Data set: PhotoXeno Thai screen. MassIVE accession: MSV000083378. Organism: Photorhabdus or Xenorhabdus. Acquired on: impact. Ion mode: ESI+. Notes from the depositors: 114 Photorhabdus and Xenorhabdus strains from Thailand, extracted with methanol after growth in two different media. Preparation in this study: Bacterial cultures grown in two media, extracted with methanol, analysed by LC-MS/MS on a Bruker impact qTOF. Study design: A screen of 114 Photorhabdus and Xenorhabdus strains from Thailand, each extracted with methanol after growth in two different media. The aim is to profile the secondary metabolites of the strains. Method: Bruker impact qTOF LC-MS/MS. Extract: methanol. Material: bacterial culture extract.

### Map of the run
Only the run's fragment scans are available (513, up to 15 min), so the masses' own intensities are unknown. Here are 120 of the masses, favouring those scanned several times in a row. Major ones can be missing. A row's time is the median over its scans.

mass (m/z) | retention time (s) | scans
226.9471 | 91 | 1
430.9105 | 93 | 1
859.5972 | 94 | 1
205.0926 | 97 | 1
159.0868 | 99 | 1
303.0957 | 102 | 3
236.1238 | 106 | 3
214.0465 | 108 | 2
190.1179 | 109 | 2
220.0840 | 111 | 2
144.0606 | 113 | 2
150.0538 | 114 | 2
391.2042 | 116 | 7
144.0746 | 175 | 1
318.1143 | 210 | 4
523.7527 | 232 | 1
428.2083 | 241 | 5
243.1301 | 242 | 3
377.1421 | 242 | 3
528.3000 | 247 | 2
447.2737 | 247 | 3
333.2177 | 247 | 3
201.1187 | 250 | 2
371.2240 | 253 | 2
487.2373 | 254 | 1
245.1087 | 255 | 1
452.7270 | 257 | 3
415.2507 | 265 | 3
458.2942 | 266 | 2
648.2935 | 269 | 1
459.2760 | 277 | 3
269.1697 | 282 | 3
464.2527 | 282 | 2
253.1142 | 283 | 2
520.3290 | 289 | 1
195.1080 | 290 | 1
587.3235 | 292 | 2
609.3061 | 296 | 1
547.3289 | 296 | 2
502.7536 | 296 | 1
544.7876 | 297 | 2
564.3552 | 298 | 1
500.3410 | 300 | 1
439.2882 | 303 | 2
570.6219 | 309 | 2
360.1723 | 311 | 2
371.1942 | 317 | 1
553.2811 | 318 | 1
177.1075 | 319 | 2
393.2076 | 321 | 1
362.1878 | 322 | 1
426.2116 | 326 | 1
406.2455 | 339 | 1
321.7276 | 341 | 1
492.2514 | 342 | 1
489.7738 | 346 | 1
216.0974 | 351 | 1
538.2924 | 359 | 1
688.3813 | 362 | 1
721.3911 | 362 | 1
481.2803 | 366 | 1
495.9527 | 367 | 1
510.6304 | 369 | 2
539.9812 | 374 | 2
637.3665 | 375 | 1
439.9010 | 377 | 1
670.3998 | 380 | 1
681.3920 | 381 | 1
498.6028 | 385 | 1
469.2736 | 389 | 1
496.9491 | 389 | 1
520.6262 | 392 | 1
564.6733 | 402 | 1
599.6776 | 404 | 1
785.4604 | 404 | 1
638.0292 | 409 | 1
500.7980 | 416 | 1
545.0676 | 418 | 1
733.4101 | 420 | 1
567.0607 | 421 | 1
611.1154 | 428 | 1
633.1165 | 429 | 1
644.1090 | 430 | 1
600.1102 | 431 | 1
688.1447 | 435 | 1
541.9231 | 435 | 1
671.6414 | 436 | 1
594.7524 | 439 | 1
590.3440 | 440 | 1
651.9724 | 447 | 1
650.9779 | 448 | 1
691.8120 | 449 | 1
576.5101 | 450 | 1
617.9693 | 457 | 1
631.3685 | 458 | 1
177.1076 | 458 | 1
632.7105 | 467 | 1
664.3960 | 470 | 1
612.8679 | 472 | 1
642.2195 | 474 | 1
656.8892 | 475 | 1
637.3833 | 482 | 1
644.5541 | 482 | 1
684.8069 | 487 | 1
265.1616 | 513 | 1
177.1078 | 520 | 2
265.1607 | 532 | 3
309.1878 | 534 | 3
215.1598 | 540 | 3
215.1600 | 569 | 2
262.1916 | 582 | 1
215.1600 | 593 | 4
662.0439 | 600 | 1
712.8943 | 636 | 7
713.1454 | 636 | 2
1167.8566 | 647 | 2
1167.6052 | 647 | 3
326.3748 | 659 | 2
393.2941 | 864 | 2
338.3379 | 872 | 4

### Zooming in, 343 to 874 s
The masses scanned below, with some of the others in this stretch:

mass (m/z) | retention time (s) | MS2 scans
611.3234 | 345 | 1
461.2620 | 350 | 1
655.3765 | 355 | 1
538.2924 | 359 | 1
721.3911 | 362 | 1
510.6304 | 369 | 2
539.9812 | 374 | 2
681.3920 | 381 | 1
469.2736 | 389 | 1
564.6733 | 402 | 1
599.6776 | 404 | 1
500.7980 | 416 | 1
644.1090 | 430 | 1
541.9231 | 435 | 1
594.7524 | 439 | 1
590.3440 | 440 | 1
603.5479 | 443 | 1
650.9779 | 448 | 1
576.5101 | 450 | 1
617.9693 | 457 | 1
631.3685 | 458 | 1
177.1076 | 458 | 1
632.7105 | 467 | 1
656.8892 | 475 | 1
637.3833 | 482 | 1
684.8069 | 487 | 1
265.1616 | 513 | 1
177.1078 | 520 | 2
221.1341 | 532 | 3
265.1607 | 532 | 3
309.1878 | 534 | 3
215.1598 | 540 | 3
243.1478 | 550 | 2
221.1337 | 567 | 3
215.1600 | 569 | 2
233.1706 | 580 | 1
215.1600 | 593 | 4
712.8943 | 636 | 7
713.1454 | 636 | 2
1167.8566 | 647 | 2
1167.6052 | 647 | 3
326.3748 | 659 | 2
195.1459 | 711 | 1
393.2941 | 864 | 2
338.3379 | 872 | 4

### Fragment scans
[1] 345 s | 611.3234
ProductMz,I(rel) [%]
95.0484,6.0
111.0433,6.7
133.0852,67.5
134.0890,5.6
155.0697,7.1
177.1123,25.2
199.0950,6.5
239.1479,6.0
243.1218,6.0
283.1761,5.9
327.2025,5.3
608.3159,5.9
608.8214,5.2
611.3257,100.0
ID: Candidate ion formulas, none certain: C28H51O14+ 0.40.

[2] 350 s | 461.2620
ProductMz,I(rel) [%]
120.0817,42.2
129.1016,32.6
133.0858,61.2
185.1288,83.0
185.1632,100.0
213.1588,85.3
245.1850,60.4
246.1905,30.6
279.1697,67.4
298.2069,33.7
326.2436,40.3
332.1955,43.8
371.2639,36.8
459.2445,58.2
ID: Candidate ion formulas, none certain: C25H37N2O6+ 0.20.

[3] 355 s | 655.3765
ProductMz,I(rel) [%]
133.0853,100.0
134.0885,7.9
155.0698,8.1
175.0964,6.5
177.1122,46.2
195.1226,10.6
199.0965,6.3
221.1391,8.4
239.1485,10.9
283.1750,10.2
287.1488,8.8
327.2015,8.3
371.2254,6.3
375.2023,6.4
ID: Candidate ion formulas, none certain: C38H55O9+ 0.18.

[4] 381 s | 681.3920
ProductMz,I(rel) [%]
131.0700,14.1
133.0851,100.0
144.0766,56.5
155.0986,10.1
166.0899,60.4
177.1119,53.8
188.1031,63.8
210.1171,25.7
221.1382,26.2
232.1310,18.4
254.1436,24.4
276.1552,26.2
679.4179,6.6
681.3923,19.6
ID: Candidate ion formulas, none certain: C33H62O12P+ 0.08.

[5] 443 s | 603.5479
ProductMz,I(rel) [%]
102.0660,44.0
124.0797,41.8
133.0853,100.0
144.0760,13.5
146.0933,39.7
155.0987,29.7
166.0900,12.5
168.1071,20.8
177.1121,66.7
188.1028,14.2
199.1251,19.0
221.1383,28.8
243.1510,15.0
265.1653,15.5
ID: Candidate ion formulas, none certain: C36H76O4P+ 0.13.

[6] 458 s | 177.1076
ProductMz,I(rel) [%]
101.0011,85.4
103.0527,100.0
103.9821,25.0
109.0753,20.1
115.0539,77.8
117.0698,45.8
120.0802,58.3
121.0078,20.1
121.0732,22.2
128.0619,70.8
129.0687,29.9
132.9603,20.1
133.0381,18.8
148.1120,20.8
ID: Unknown.

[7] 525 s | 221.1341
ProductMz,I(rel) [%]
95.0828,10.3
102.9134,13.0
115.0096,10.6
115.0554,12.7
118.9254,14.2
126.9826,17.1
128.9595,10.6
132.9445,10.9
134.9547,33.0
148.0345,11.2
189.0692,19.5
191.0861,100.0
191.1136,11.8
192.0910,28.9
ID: Unassigned.

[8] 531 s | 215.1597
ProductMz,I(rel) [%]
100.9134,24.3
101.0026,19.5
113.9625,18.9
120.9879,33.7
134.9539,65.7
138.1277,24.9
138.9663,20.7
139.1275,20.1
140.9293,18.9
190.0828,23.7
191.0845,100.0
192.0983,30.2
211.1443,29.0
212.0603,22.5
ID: Fragments with one fitting formula: 138.1277 C9H16N+.

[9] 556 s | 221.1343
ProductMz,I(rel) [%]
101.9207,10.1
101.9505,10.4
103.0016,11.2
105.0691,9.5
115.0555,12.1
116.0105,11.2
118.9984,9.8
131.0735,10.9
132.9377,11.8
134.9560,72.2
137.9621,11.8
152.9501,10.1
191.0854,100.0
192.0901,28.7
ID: Unassigned.

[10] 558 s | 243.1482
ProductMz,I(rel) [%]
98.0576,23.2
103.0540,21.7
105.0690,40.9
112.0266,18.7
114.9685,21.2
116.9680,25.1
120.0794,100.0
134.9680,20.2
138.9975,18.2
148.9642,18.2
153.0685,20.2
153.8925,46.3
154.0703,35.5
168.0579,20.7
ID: Ion formula C15H19N2O+; adduct and structure open. This scan alone may not settle the call. Much of the strong signal is not assigned to this ion.

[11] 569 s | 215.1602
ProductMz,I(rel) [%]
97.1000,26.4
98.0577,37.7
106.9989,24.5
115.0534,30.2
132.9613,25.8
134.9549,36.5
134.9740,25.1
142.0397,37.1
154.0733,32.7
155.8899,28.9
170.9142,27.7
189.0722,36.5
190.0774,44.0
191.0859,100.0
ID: Not annotated.

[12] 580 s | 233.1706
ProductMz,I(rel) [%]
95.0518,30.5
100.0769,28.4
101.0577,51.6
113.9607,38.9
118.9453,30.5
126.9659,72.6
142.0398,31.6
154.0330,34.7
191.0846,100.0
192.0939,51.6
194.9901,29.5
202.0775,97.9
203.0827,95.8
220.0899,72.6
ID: Fragments with one fitting formula: 100.0769 C5H10NO+.

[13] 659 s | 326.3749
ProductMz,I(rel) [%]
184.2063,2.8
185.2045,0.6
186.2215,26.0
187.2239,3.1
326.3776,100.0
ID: [M]+ of C22H48N: Didecyl-dimethylammonium, CCCCCCCCCC[N+](C)(C)CCCCCCCCCC, or an isomer much like it. Class: Organonitrogen compounds.
Annotated peaks:
  184.2063 = C12H26N+
  186.2215 = C12H28N+
  326.3776 = precursor

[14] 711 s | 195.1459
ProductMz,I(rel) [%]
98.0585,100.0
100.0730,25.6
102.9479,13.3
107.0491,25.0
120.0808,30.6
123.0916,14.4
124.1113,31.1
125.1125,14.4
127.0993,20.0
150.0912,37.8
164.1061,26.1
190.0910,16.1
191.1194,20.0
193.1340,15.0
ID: Candidate ion formulas, none certain: C11H19N2O+ 0.13. Fragments with one fitting formula: 123.0916 C7H11N2+.

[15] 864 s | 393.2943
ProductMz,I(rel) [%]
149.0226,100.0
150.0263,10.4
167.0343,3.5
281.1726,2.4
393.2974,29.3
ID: Ion C22H42NaO4+, likely [M+Na]+ of C22H42O4; structure open.

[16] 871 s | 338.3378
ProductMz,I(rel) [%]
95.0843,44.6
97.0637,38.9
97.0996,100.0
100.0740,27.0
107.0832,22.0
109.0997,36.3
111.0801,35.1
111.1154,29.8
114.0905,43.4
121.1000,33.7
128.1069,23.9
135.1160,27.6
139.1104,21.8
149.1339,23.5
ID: A weak lead: FA 22:1 amide, C22H43NO, [M+H]+.
Annotated peaks:
  95.0843 = C7H11+
  97.0637 = C6H9O+
  97.0996 = C7H13+
  100.0740 = C5H10NO+
  107.0832 = C8H11+
  109.0997 = C8H13+
  111.0801 = C7H11O+
  111.1154 = C8H15+
  114.0905 = C6H12NO+
  121.1000 = C9H13+
  128.1069 = C7H14NO+
  135.1160 = C10H15+
  139.1104 = C9H15O+

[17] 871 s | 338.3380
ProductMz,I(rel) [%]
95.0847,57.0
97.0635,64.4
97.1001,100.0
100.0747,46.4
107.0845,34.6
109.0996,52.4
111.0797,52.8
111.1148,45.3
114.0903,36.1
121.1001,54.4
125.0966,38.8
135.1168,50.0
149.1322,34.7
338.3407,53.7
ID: A weak lead: FA 22:1 amide, C22H43NO, [M+H]+.
Annotated peaks:
  95.0847 = C7H11+
  97.0635 = C6H9O+
  97.1001 = C7H13+
  100.0747 = C5H10NO+
  107.0845 = C8H11+
  109.0996 = C8H13+
  111.0797 = C7H11O+
  111.1148 = C8H15+
  114.0903 = C6H12NO+
  121.1001 = C9H13+
  125.0966 = C8H13O+
  135.1168 = C10H15+
  149.1322 = C11H17+
  338.3407 = precursor

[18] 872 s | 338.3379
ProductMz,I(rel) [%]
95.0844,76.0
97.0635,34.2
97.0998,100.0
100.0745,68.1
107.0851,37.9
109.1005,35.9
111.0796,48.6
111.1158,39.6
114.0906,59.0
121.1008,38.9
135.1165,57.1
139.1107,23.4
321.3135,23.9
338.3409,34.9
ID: A weak lead: FA 22:1 amide, C22H43NO, [M+H]+.
Annotated peaks:
  95.0844 = C7H11+
  97.0635 = C6H9O+
  97.0998 = C7H13+
  100.0745 = C5H10NO+
  107.0851 = C8H11+
  109.1005 = C8H13+
  111.0796 = C7H11O+
  111.1158 = C8H15+
  114.0906 = C6H12NO+
  121.1008 = C9H13+
  135.1165 = C10H15+
  139.1107 = C9H15O+
  321.3135 = C22H41O+ (NH3 lost)
  338.3409 = precursor

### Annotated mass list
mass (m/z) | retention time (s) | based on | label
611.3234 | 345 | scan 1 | unlabelled
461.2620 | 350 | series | likely a PEG-type polymer or detergent, one of a series with steps of C2H4O
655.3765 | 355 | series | likely a PEG-type polymer or detergent, one of a series with steps of C2H4O
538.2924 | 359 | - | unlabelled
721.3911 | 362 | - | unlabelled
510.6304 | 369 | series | likely a PEG-type polymer or detergent, one of a series with steps of C2H4O
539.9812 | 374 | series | likely a PEG-type polymer or detergent, one of a series with steps of C2H4O
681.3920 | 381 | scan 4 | unlabelled
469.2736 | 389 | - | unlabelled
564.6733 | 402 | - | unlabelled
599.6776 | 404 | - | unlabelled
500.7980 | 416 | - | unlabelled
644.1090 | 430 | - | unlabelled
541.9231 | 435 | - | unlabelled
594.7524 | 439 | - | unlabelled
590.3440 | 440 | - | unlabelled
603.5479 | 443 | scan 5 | unlabelled
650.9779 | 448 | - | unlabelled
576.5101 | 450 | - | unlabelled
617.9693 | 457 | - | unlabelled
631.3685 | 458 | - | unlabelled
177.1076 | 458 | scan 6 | unlabelled
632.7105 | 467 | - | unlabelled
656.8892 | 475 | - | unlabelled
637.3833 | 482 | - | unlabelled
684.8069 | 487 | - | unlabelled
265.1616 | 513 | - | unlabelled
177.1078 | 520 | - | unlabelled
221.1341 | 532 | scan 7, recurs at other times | unlabelled (perhaps background, or a peak's tail)
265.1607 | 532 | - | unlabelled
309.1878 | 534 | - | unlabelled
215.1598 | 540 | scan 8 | unlabelled
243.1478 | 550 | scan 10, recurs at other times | probably C15H19N2O+ (the spectrum may be mixed) (perhaps background, or a peak's tail)
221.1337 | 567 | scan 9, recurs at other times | unlabelled (perhaps background, or a peak's tail)
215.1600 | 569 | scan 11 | unlabelled
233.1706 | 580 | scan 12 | unlabelled
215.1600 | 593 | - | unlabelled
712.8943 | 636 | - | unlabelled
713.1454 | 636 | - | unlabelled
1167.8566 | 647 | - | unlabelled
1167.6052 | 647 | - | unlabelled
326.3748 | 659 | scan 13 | Didecyl-dimethylammonium or an isomer, C22H48N [M]+, usually a lab contaminant
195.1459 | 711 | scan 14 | unlabelled
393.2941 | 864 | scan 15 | probably C22H42O4 [M+Na]+
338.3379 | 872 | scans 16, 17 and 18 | tentatively FA 22:1 amide, C22H43NO [M+H]+, usually a lab contaminant